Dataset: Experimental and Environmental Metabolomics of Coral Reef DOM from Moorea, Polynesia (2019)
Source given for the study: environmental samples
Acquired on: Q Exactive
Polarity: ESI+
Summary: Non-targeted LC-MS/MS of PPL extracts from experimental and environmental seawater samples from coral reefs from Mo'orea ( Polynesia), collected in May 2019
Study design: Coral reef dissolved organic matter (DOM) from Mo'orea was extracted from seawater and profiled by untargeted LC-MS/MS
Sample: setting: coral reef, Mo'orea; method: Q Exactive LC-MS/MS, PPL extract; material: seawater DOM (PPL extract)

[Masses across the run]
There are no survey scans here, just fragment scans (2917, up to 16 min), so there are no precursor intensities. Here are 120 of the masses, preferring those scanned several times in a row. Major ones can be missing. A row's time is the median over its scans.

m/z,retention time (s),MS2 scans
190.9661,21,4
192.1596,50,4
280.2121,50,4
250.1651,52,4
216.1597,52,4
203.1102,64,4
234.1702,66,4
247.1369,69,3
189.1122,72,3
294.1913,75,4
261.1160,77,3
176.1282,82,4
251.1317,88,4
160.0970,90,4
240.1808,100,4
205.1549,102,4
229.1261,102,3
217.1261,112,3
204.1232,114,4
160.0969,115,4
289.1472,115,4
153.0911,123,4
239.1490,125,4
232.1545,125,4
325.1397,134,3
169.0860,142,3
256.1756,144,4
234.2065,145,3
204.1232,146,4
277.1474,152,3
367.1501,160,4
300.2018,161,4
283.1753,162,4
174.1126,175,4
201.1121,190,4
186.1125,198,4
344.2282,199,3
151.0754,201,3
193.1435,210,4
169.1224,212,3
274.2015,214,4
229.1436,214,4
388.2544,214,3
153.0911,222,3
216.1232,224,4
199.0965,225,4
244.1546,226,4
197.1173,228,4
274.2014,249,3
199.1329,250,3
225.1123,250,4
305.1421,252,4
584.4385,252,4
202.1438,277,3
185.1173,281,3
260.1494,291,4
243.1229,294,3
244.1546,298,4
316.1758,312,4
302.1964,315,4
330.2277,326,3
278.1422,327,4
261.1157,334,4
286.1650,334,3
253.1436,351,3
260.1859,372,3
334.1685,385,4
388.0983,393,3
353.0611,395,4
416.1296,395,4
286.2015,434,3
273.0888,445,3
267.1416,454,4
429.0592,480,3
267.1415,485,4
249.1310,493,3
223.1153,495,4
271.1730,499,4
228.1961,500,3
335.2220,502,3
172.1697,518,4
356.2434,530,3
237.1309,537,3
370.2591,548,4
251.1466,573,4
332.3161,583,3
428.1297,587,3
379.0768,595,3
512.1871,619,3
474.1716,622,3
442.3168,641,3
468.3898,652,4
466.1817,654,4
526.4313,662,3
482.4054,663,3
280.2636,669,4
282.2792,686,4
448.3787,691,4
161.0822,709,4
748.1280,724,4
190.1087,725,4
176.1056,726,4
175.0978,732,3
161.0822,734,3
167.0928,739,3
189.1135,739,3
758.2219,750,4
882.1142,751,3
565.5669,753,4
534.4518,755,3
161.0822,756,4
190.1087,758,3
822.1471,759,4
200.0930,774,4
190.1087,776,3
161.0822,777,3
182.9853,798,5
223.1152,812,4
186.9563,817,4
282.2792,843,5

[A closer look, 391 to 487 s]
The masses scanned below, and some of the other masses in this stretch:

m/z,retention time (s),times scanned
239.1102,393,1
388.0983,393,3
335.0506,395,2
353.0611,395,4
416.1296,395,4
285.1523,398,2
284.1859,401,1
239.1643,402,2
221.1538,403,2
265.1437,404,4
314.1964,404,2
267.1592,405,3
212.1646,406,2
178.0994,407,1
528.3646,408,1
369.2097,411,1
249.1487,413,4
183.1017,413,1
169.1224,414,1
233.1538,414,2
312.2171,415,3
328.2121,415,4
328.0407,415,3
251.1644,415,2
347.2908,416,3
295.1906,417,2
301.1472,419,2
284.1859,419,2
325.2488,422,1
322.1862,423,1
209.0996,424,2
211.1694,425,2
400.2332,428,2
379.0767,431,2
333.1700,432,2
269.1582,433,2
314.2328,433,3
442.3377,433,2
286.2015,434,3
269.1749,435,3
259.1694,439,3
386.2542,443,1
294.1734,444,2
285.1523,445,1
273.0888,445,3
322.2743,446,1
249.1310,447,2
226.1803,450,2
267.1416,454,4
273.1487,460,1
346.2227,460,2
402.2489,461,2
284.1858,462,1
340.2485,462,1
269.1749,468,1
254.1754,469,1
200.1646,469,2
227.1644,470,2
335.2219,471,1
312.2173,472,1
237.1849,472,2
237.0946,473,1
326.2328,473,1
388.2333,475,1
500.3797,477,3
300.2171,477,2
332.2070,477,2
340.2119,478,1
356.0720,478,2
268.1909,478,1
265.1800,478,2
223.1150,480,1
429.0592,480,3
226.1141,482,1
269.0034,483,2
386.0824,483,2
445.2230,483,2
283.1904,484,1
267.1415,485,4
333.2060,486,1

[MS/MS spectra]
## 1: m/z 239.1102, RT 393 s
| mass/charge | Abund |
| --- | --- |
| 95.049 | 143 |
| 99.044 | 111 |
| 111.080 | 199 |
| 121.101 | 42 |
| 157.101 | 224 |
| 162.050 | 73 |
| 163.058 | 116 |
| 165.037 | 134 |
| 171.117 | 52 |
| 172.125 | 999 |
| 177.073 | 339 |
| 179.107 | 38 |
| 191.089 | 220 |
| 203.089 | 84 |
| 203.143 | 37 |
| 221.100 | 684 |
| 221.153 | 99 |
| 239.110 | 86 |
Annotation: The ion is C13H19O2S+.
Assigned peaks:
239.110: precursor
221.100: C13H17OS+ (loss of H2O)
203.089: C13H15S+ (loss of 2 H2O)
191.089: C12H15S+ (loss of CH4O2)
177.073: C11H13S+ (loss of C2H6O2)
172.125: C13H16+•
171.117: C13H15+
165.037: C9H9OS+ (loss of C4H10O)
163.058: C10H11S+ (loss of C3H8O2)
157.101: C12H13+
111.080: C7H11O+
99.044: C5H7O2+
95.049: C6H7O+

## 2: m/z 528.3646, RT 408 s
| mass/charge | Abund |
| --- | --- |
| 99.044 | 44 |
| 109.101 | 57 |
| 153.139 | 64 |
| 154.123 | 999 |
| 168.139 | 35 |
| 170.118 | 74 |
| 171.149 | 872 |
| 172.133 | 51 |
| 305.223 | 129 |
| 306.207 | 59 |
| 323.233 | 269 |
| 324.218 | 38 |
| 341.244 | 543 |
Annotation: Ion C27H50N3O7+, likely [M+H]+ of C27H49N3O7; structure open. This scan alone may not settle the call.
Assigned peaks:
341.244: C18H33N2O4+
323.233: C18H31N2O3+
306.207: C18H28NO3+
305.223: C18H29N2O2+
172.133: C9H18NO2+
171.149: C9H19N2O+
170.118: C9H16NO2+
154.123: C9H16NO+
153.139: C9H17N2+
109.101: C8H13+
99.044: C5H7O2+

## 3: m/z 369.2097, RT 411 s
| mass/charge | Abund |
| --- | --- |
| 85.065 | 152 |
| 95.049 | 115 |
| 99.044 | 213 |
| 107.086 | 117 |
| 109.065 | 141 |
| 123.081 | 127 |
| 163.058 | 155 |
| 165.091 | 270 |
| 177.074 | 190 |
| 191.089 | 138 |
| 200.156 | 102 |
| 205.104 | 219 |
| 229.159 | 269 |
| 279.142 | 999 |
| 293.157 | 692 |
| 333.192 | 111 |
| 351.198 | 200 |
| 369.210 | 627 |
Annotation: Formula only (level 4): ion C20H33O4S+; adduct uncertain.
Assigned peaks:
369.210: precursor
351.198: C20H31O3S+ (loss of H2O)
293.157: C17H25O2S+ (loss of C3H8O2)
279.142: C16H23O2S+ (loss of C4H10O2)
229.159: C16H21O+
205.104: C13H17S+
200.156: C15H20+•
191.089: C12H15S+
177.074: C11H13S+
165.091: C10H13O2+
163.058: C10H11S+
109.065: C7H9O+
107.086: C8H11+
99.044: C5H7O2+
95.049: C6H7O+
85.065: C5H9O+

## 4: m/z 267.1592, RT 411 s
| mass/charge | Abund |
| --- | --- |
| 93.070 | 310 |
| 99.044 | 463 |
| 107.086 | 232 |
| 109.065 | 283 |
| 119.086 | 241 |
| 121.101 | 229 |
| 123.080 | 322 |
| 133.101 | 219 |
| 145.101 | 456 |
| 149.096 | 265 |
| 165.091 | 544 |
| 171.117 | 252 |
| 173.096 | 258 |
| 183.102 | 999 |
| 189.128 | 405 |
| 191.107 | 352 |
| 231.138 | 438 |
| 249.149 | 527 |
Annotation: The ion is C15H23O4+.
Assigned peaks:
249.149: C15H21O3+ (loss of H2O)
231.138: C15H19O2+ (loss of 2 H2O)
191.107: C12H15O2+ (loss of C3H8O2)
189.128: C13H17O+ (loss of C2H6O3)
183.102: C10H15O3+ (loss of C5H8O)
173.096: C12H13O+
171.117: C13H15+
165.091: C10H13O2+
145.101: C11H13+
119.086: C9H11+
109.065: C7H9O+
107.086: C8H11+
99.044: C5H7O2+
93.070: C7H9+

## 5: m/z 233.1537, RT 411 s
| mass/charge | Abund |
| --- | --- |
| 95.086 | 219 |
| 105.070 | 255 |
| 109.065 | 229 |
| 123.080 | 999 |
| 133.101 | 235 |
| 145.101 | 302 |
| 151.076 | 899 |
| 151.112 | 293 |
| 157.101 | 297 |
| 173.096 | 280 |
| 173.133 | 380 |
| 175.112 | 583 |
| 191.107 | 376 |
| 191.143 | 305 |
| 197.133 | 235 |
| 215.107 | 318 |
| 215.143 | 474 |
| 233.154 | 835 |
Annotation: The ion is C15H21O2+.
Assigned peaks:
233.154: precursor
215.143: C15H19O+ (loss of H2O)
197.133: C15H17+ (loss of 2 H2O)
191.143: C13H19O+ (loss of C2H2O)
191.107: C12H15O2+ (loss of C3H6)
175.112: C12H15O+ (loss of C3H6O)
173.133: C13H17+ (loss of C2H4O2)
173.096: C12H13O+ (loss of C3H8O)
157.101: C12H13+ (loss of C3H8O2)
151.112: C10H15O+ (loss of C5H6O)
151.076: C9H11O2+ (loss of C6H10)
145.101: C11H13+ (loss of C4H8O2)
109.065: C7H9O+
105.070: C8H9+
95.086: C7H11+

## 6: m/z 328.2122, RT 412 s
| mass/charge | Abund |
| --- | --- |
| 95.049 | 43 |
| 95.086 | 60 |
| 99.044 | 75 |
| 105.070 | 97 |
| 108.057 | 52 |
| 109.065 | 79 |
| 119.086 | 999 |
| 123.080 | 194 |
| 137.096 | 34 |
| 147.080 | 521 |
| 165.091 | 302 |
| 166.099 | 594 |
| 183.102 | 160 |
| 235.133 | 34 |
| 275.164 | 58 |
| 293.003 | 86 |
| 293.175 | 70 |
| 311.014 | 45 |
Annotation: The ion is C17H30NO5+.
Assigned peaks:
293.175: C17H25O4+ (loss of H2O + NH3)
275.164: C17H23O3+ (loss of 2 H2O + NH3)
183.102: C10H15O3+
166.099: C10H14O2+•
165.091: C10H13O2+
147.080: C10H11O+
119.086: C9H11+
109.065: C7H9O+
105.070: C8H9+
99.044: C5H7O2+
95.086: C7H11+
95.049: C6H7O+

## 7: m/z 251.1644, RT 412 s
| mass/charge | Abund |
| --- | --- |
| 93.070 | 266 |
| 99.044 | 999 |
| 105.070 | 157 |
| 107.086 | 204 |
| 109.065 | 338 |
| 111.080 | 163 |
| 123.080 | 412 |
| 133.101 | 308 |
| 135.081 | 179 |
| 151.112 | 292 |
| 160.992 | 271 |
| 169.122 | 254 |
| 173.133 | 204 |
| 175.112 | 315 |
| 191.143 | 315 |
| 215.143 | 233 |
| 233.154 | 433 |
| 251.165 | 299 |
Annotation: The ion is C15H23O3+.
Assigned peaks:
251.165: precursor
233.154: C15H21O2+ (loss of H2O)
215.143: C15H19O+ (loss of 2 H2O)
191.143: C13H19O+ (loss of C2H4O2)
175.112: C12H15O+ (loss of C3H8O2)
173.133: C13H17+ (loss of C2H6O3)
169.122: C10H17O2+ (loss of C5H6O)
151.112: C10H15O+
111.080: C7H11O+
109.065: C7H9O+
107.086: C8H11+
105.070: C8H9+
99.044: C5H7O2+
93.070: C7H9+

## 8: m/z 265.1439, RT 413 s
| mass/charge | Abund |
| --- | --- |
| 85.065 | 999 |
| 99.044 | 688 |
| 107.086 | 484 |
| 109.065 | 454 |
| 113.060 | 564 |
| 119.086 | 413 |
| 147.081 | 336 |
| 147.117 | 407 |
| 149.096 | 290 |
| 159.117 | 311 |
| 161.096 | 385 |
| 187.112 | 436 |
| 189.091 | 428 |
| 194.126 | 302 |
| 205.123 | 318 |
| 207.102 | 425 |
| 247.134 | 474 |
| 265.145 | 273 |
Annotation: The ion is C15H21O4+.
Assigned peaks:
265.145: precursor
247.134: C15H19O3+ (loss of H2O)
207.102: C12H15O3+ (loss of C3H6O)
205.123: C13H17O2+ (loss of C2H4O2)
189.091: C12H13O2+ (loss of C3H8O2)
187.112: C13H15O+ (loss of C2H6O3)
161.096: C11H13O+
159.117: C12H15+
147.117: C11H15+
147.081: C10H11O+
119.086: C9H11+
113.060: C6H9O2+
109.065: C7H9O+
107.086: C8H11+
99.044: C5H7O2+
85.065: C5H9O+

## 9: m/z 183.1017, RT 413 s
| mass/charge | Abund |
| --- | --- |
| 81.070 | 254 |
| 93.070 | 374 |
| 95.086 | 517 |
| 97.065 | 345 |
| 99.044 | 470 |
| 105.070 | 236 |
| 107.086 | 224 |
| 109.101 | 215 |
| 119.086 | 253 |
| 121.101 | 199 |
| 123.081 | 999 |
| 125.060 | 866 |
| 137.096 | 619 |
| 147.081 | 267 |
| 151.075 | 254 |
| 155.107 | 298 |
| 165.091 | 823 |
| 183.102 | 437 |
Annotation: The ion is C10H15O3+.
Assigned peaks:
183.102: precursor
165.091: C10H13O2+ (loss of H2O)
155.107: C9H15O2+ (loss of CO)
151.075: C9H11O2+ (loss of CH4O)
147.081: C10H11O+ (loss of 2 H2O)
137.096: C9H13O+ (loss of CH2O2)
125.060: C7H9O2+ (loss of C3H6O)
119.086: C9H11+ (loss of CH2O2 + H2O)
109.101: C8H13+ (loss of C2H2O3)
107.086: C8H11+ (loss of C2H4O3)
105.070: C8H9+ (loss of C2H6O3)
99.044: C5H7O2+ (loss of C5H8O)
97.065: C6H9O+ (loss of C4H6O2)
95.086: C7H11+ (loss of C3H4O3)
93.070: C7H9+ (loss of C3H6O3)
81.070: C6H9+

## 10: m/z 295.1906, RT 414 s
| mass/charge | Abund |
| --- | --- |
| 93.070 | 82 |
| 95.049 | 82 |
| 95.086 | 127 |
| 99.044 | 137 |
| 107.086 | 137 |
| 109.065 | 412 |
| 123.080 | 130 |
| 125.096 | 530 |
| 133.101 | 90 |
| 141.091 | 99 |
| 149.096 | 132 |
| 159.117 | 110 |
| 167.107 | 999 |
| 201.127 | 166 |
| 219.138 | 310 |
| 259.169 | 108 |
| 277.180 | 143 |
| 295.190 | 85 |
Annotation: The ion is C17H27O4+.
Assigned peaks:
295.190: precursor
277.180: C17H25O3+ (loss of H2O)
259.169: C17H23O2+ (loss of 2 H2O)
219.138: C14H19O2+ (loss of C3H8O2)
201.127: C14H17O+
167.107: C10H15O2+
159.117: C12H15+
141.091: C8H13O2+
125.096: C8H13O+
109.065: C7H9O+
107.086: C8H11+
99.044: C5H7O2+
95.086: C7H11+
95.049: C6H7O+
93.070: C7H9+

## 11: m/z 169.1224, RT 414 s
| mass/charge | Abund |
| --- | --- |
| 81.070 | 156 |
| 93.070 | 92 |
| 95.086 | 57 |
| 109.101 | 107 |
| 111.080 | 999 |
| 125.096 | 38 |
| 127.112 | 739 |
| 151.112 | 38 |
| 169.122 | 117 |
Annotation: The ion is C10H17O2+.
Assigned peaks:
169.122: precursor
127.112: C8H15O+ (loss of C2H2O)
111.080: C7H11O+ (loss of C3H6O)
109.101: C8H13+ (loss of C2H4O2)
95.086: C7H11+ (loss of C3H6O2)
93.070: C7H9+ (loss of C3H8O2)
81.070: C6H9+ (loss of C4H8O2)

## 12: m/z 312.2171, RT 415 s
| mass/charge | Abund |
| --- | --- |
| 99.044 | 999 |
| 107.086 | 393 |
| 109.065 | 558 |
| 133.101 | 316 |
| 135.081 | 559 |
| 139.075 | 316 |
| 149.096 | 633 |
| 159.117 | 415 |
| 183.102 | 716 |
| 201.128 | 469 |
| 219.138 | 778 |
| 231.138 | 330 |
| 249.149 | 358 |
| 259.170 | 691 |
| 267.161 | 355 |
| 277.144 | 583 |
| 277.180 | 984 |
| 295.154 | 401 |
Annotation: Ion C17H30NO4+, likely [M+NH4]+ of C17H26O4; structure open.
Assigned peaks:
277.180: C17H25O3+ (loss of H2O + NH3)
259.170: C17H23O2+ (loss of 2 H2O + NH3)
249.149: C15H21O3+
231.138: C15H19O2+
219.138: C14H19O2+
201.128: C14H17O+
183.102: C10H15O3+
159.117: C12H15+
139.075: C8H11O2+
109.065: C7H9O+
107.086: C8H11+
99.044: C5H7O2+

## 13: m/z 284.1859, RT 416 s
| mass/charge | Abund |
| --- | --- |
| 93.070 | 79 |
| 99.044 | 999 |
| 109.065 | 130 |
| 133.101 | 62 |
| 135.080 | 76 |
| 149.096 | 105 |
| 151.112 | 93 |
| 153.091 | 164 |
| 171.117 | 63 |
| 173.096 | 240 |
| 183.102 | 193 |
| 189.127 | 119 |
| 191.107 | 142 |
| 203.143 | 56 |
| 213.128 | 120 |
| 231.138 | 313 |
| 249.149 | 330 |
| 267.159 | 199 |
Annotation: Ion C15H26NO4+, likely [M+NH4]+ of C15H22O4; structure open.
Assigned peaks:
267.159: C15H23O4+ (loss of NH3)
249.149: C15H21O3+ (loss of H2O + NH3)
231.138: C15H19O2+ (loss of 2 H2O + NH3)
213.128: C15H17O+
203.143: C14H19O+
191.107: C12H15O2+
189.127: C13H17O+
183.102: C10H15O3+
173.096: C12H13O+
171.117: C13H15+
153.091: C9H13O2+
151.112: C10H15O+
109.065: C7H9O+
99.044: C5H7O2+
93.070: C7H9+

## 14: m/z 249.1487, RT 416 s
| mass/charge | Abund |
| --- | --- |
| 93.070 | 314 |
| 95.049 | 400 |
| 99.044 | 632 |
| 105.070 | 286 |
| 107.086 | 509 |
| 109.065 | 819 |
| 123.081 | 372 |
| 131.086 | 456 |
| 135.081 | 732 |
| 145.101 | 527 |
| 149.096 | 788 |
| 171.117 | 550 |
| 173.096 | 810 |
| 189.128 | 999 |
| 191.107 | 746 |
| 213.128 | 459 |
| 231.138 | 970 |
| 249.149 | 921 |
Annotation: The ion is C15H21O3+.
Assigned peaks:
249.149: precursor
231.138: C15H19O2+ (loss of H2O)
213.128: C15H17O+ (loss of 2 H2O)
191.107: C12H15O2+ (loss of C3H6O)
189.128: C13H17O+ (loss of C2H4O2)
173.096: C12H13O+ (loss of C3H8O2)
171.117: C13H15+ (loss of C2H6O3)
145.101: C11H13+
131.086: C10H11+
109.065: C7H9O+
107.086: C8H11+
105.070: C8H9+
99.044: C5H7O2+
95.049: C6H7O+
93.070: C7H9+

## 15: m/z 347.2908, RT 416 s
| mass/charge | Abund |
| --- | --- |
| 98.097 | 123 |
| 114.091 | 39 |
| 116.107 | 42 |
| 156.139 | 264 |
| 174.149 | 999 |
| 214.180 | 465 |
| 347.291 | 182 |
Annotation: The ion is C18H39N2O4+.
Assigned peaks:
347.291: precursor
214.180: C12H24NO2+
174.149: C9H20NO2+
156.139: C9H18NO+
116.107: C6H14NO+
98.097: C6H12N+

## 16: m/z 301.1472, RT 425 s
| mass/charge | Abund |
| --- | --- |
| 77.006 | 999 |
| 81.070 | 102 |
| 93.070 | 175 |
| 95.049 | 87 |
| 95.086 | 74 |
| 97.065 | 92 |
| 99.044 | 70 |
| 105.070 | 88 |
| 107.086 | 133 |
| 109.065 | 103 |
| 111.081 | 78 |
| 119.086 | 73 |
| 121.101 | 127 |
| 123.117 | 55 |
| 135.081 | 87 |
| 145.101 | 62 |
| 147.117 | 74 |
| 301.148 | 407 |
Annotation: Formula only (level 4): ion C15H25O4S+; adduct uncertain.
Assigned peaks:
301.148: precursor
147.117: C11H15+
145.101: C11H13+
123.117: C9H15+
119.086: C9H11+
111.081: C7H11O+
109.065: C7H9O+
107.086: C8H11+
105.070: C8H9+
99.044: C5H7O2+
97.065: C6H9O+
95.086: C7H11+
95.049: C6H7O+
93.070: C7H9+
81.070: C6H9+
77.006: C2H5OS+

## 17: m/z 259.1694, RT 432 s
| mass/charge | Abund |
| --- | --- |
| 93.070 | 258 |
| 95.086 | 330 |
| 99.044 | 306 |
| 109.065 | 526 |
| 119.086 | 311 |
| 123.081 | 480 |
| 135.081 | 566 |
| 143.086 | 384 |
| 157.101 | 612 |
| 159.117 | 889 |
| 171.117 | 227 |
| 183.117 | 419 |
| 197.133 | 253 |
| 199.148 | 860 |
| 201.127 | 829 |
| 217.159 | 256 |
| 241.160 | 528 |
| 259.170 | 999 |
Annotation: The ion is C17H23O2+.
Assigned peaks:
259.170: precursor
241.160: C17H21O+ (loss of H2O)
217.159: C15H21O+ (loss of C2H2O)
201.127: C14H17O+ (loss of C3H6O)
199.148: C15H19+ (loss of C2H4O2)
197.133: C15H17+ (loss of C2H6O2)
183.117: C14H15+ (loss of C3H8O2)
171.117: C13H15+ (loss of C4H8O2)
159.117: C12H15+
157.101: C12H13+
143.086: C11H11+
119.086: C9H11+
109.065: C7H9O+
99.044: C5H7O2+
95.086: C7H11+
93.070: C7H9+

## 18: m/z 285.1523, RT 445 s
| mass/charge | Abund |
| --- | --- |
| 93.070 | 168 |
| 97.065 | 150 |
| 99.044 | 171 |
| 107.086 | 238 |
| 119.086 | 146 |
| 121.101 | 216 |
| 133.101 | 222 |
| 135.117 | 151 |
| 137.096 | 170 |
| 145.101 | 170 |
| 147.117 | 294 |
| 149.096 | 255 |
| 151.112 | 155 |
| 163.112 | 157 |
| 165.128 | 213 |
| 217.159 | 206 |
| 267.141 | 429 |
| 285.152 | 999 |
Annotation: The ion is C15H25O3S+.
Assigned peaks:
285.152: precursor
267.141: C15H23O2S+ (loss of H2O)
217.159: C15H21O+
165.128: C11H17O+
163.112: C11H15O+
151.112: C10H15O+
147.117: C11H15+
145.101: C11H13+
137.096: C9H13O+
135.117: C10H15+
119.086: C9H11+
107.086: C8H11+
99.044: C5H7O2+
97.065: C6H9O+
93.070: C7H9+

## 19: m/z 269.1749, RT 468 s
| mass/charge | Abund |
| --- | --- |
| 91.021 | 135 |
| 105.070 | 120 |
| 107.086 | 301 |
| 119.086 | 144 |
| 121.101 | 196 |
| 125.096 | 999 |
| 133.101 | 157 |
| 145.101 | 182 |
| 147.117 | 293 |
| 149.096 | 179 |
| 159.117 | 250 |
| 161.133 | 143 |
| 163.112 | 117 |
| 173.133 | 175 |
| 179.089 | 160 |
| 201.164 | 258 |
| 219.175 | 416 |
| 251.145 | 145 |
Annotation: The ion is C15H25O4+.
Assigned peaks:
173.133: C13H17+
163.112: C11H15O+
161.133: C12H17+
159.117: C12H15+
147.117: C11H15+
145.101: C11H13+
125.096: C8H13O+
119.086: C9H11+
107.086: C8H11+
105.070: C8H9+

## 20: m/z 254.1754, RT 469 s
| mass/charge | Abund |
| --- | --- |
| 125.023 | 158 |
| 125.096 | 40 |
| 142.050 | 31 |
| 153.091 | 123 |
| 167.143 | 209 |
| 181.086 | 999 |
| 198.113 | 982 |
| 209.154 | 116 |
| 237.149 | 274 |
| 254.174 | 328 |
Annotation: The ion is C14H24NO3+.
Assigned peaks:
254.174: precursor
237.149: C14H21O3+ (loss of NH3)
209.154: C13H21O2+ (loss of CH3NO)
198.113: C10H16NO3+ (loss of C4H8)
181.086: C10H13O3+ (loss of C4H11N)
167.143: C11H19O+ (loss of C3H5NO2)
153.091: C9H13O2+
125.023: C6H5O3+

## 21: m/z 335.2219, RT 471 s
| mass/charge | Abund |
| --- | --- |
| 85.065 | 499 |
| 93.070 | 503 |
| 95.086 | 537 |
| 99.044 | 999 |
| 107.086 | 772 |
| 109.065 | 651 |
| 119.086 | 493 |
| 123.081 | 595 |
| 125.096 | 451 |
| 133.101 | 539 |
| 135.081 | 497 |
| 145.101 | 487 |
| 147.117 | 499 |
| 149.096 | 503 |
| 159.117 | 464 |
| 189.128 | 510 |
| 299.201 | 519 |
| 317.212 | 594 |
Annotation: The ion is C20H31O4+.
Assigned peaks:
317.212: C20H29O3+ (loss of H2O)
299.201: C20H27O2+ (loss of 2 H2O)
189.128: C13H17O+
159.117: C12H15+
147.117: C11H15+
145.101: C11H13+
125.096: C8H13O+
119.086: C9H11+
109.065: C7H9O+
107.086: C8H11+
99.044: C5H7O2+
95.086: C7H11+
93.070: C7H9+
85.065: C5H9O+

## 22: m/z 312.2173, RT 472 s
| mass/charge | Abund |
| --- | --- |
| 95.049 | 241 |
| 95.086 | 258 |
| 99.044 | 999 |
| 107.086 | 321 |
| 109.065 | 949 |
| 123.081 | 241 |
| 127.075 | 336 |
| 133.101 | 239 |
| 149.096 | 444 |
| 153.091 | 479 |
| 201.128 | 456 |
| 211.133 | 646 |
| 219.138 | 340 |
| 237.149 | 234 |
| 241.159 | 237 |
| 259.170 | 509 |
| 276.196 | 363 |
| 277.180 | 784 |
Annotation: The ion is C17H30NO4+.
Assigned peaks:
277.180: C17H25O3+ (loss of H2O + NH3)
276.196: C17H26NO2+ (loss of 2 H2O)
259.170: C17H23O2+ (loss of 2 H2O + NH3)
241.159: C17H21O+
237.149: C14H21O3+ (loss of C3H9NO)
219.138: C14H19O2+
211.133: C12H19O3+
201.128: C14H17O+
153.091: C9H13O2+
127.075: C7H11O2+
109.065: C7H9O+
107.086: C8H11+
99.044: C5H7O2+
95.086: C7H11+
95.049: C6H7O+

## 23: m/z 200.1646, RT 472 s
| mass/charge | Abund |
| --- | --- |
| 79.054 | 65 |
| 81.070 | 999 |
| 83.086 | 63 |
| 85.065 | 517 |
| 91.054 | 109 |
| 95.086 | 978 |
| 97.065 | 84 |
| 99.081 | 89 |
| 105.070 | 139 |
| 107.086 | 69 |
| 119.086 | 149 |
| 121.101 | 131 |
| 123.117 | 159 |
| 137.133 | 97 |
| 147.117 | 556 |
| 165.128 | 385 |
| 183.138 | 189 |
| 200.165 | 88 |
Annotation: The ion is C11H22NO2+.
Assigned peaks:
200.165: precursor
183.138: C11H19O2+ (loss of NH3)
165.128: C11H17O+ (loss of H2O + NH3)
147.117: C11H15+ (loss of 2 H2O + NH3)
137.133: C10H17+ (loss of CH5NO2)
123.117: C9H15+ (loss of C2H7NO2)
119.086: C9H11+
107.086: C8H11+
105.070: C8H9+
99.081: C6H11O+
97.065: C6H9O+
95.086: C7H11+
91.054: C7H7+
85.065: C5H9O+
83.086: C6H11+
81.070: C6H9+
79.054: C6H7+

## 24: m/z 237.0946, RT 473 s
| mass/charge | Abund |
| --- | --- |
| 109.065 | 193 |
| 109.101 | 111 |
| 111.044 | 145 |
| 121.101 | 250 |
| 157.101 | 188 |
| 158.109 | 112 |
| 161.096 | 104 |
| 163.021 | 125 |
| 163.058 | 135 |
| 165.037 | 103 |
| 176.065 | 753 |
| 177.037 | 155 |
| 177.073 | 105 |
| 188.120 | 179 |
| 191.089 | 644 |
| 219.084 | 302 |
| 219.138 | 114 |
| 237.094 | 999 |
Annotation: The ion is C13H17O2S+.
Assigned peaks:
237.094: precursor
219.084: C13H15OS+ (loss of H2O)
191.089: C12H15S+ (loss of CH2O2)
188.120: C13H16O+•
177.073: C11H13S+ (loss of C2H4O2)
177.037: C10H9OS+ (loss of C3H8O)
176.065: C11H12S+•
165.037: C9H9OS+ (loss of C4H8O)
163.058: C10H11S+ (loss of C3H6O2)
163.021: C9H7OS+ (loss of C4H10O)
161.096: C11H13O+ (loss of C2H4OS)
158.109: C12H14+•
157.101: C12H13+ (loss of CH4O2S)
111.044: C6H7O2+
109.101: C8H13+
109.065: C7H9O+

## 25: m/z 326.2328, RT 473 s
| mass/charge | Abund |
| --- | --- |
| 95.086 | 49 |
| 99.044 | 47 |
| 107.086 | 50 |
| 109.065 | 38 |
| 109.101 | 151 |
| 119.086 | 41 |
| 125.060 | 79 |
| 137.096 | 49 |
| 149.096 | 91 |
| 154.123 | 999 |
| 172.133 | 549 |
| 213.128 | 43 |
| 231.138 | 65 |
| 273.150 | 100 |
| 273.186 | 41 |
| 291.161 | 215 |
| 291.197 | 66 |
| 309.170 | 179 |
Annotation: The ion is C18H32NO4+.
Assigned peaks:
273.186: C18H25O2+ (loss of 2 H2O + NH3)
231.138: C15H19O2+
213.128: C15H17O+
172.133: C9H18NO2+
154.123: C9H16NO+
137.096: C9H13O+
125.060: C7H9O2+
119.086: C9H11+
109.101: C8H13+
107.086: C8H11+
99.044: C5H7O2+
95.086: C7H11+

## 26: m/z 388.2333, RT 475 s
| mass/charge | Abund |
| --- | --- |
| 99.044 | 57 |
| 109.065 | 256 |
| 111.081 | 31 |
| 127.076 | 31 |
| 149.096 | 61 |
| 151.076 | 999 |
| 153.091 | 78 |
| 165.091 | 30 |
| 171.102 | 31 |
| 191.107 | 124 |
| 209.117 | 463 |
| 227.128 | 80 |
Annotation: Ion C19H34NO7+, likely [M+NH4]+ of C19H30O7; structure open.
Assigned peaks:
227.128: C12H19O4+
209.117: C12H17O3+
191.107: C12H15O2+
153.091: C9H13O2+
151.076: C9H11O2+
109.065: C7H9O+
99.044: C5H7O2+

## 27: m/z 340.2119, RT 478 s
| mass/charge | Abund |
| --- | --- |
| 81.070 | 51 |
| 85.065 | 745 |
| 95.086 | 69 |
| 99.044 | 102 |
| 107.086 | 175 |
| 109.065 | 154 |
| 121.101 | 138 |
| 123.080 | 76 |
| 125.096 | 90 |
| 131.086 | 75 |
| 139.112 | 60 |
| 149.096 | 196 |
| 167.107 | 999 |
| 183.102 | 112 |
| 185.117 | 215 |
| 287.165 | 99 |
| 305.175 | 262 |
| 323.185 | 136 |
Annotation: The ion is C18H30NO5+.
Assigned peaks:
323.185: C18H27O5+ (loss of NH3)
305.175: C18H25O4+ (loss of H2O + NH3)
287.165: C18H23O3+ (loss of 2 H2O + NH3)
185.117: C10H17O3+
183.102: C10H15O3+
167.107: C10H15O2+
139.112: C9H15O+
131.086: C10H11+
125.096: C8H13O+
109.065: C7H9O+
107.086: C8H11+
99.044: C5H7O2+
95.086: C7H11+
85.065: C5H9O+
81.070: C6H9+

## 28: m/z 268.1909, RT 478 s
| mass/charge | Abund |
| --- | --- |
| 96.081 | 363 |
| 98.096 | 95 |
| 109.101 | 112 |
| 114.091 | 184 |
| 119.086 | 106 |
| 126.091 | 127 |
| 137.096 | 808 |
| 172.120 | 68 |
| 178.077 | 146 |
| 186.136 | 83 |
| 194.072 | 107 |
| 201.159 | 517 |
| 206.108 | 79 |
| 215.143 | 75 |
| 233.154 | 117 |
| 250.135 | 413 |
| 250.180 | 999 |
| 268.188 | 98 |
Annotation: The ion is C15H26NO3+.
Assigned peaks:
268.188: precursor
250.180: C15H24NO2+ (loss of H2O)
233.154: C15H21O2+ (loss of H2O + NH3)
215.143: C15H19O+ (loss of 2 H2O + NH3)
137.096: C9H13O+
126.091: C7H12NO+
119.086: C9H11+
114.091: C6H12NO+
109.101: C8H13+
98.096: C6H12N+
96.081: C6H10N+
Possible structures for C15H25NO3 [M+H]+ (probability):
2-[1-[(2-oxoazepan-1-yl)methyl]cyclohexyl]acetic acid, O=C(O)CC1(CN2CCCCCC2=O)CCCCC1 24%
something else 76%

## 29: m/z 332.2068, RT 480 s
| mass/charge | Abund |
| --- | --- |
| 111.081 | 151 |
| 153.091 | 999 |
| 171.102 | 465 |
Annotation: The ion is C16H30NO6+.
Assigned peaks:
171.102: C9H15O3+
153.091: C9H13O2+
111.081: C7H11O+

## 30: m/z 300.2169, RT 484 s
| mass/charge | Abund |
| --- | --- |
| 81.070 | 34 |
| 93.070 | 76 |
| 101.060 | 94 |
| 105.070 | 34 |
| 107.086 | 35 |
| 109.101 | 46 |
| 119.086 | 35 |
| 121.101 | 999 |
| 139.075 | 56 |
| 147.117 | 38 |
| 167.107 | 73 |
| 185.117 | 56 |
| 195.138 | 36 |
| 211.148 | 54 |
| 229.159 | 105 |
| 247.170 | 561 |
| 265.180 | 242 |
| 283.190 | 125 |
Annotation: The ion is C16H30NO4+.
Assigned peaks:
283.190: C16H27O4+ (loss of NH3)
265.180: C16H25O3+ (loss of H2O + NH3)
247.170: C16H23O2+ (loss of 2 H2O + NH3)
229.159: C16H21O+
211.148: C16H19+
185.117: C10H17O3+
167.107: C10H15O2+
139.075: C8H11O2+
109.101: C8H13+
101.060: C5H9O2+
93.070: C7H9+

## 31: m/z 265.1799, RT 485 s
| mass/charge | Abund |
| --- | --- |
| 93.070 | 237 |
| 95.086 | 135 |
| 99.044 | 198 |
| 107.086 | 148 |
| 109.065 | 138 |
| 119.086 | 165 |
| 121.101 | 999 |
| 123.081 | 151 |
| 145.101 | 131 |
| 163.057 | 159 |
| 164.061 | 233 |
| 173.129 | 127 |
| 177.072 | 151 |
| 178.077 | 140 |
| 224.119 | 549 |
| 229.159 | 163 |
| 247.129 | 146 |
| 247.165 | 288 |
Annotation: The ion is C16H25O3+.
Assigned peaks:
229.159: C16H21O+ (loss of 2 H2O)
145.101: C11H13+
119.086: C9H11+
109.065: C7H9O+
107.086: C8H11+
99.044: C5H7O2+
95.086: C7H11+
93.070: C7H9+

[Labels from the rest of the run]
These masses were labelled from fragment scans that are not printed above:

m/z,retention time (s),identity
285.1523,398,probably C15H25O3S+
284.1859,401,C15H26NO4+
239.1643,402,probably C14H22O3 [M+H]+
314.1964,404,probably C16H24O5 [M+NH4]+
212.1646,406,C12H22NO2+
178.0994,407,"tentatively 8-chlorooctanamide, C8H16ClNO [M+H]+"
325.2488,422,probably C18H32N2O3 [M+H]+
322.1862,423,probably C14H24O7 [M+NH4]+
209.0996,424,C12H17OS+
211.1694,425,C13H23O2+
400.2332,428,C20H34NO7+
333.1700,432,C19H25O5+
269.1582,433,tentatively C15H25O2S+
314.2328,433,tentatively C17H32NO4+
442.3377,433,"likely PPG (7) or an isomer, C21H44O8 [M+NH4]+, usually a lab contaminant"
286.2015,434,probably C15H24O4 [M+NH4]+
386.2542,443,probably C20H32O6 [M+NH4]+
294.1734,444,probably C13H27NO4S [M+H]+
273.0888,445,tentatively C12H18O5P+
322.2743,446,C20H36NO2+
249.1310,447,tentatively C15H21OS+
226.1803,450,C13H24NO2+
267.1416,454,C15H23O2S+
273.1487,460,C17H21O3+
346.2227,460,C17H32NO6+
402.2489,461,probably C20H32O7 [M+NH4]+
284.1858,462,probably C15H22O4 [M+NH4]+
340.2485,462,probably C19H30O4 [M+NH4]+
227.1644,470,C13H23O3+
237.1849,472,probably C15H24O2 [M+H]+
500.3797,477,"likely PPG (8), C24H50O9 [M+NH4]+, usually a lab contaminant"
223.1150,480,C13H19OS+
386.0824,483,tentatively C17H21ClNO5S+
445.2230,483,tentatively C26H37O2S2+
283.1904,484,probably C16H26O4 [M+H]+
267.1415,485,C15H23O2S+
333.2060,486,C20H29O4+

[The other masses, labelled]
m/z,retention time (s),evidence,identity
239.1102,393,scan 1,C13H19O2S+
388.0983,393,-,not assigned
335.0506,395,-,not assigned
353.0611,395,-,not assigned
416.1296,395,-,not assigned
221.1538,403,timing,probably [M+H-H2O]+ of the molecule that gives 239.1643 (C14H22O3)
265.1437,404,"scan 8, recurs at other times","C15H21O4+ (perhaps background, or a peak's tail)"
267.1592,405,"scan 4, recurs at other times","C15H23O4+ (perhaps background, or a peak's tail)"
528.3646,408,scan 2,probably C27H49N3O7 [M+H]+
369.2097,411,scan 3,C20H33O4S+
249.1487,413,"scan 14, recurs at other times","C15H21O3+ (perhaps background, or a peak's tail)"
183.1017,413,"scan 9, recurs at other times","C10H15O3+ (perhaps background, or a peak's tail)"
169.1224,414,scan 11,C10H17O2+
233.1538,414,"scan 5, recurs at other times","C15H21O2+ (perhaps background, or a peak's tail)"
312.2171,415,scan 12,probably C17H26O4 [M+NH4]+
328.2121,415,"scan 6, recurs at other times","C17H30NO5+ (perhaps background, or a peak's tail)"
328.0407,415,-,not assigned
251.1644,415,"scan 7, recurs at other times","C15H23O3+ (perhaps background, or a peak's tail)"
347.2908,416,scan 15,C18H39N2O4+
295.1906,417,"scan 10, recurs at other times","C17H27O4+ (perhaps background, or a peak's tail)"
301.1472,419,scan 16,C15H25O4S+
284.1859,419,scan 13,probably C15H22O4 [M+NH4]+
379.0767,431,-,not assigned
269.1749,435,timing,probably [M+H]+ of the molecule that gives 286.2015 (C15H24O4)
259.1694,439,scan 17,C17H23O2+
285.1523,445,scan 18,C15H25O3S+
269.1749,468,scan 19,C15H25O4+
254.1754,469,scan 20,C14H24NO3+
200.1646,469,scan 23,C11H22NO2+
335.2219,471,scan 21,C20H31O4+
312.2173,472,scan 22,C17H30NO4+
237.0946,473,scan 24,C13H17O2S+
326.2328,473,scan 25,C18H32NO4+
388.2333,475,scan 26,probably C19H30O7 [M+NH4]+
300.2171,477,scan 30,C16H30NO4+
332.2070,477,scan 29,C16H30NO6+
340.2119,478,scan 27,C18H30NO5+
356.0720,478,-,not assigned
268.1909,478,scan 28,C15H26NO3+
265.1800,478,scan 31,C16H25O3+
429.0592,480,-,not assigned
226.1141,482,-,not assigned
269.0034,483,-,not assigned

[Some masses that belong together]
- At 402 s, 2 masses probably come from one molecule, C14H22O3: 239.1643 [M+H]+ and 221.1538 [M+H-H2O]+.
- At 434 s, 2 masses probably come from one molecule, C15H24O4: 286.2015 [M+NH4]+ and 269.1749 [M+H]+.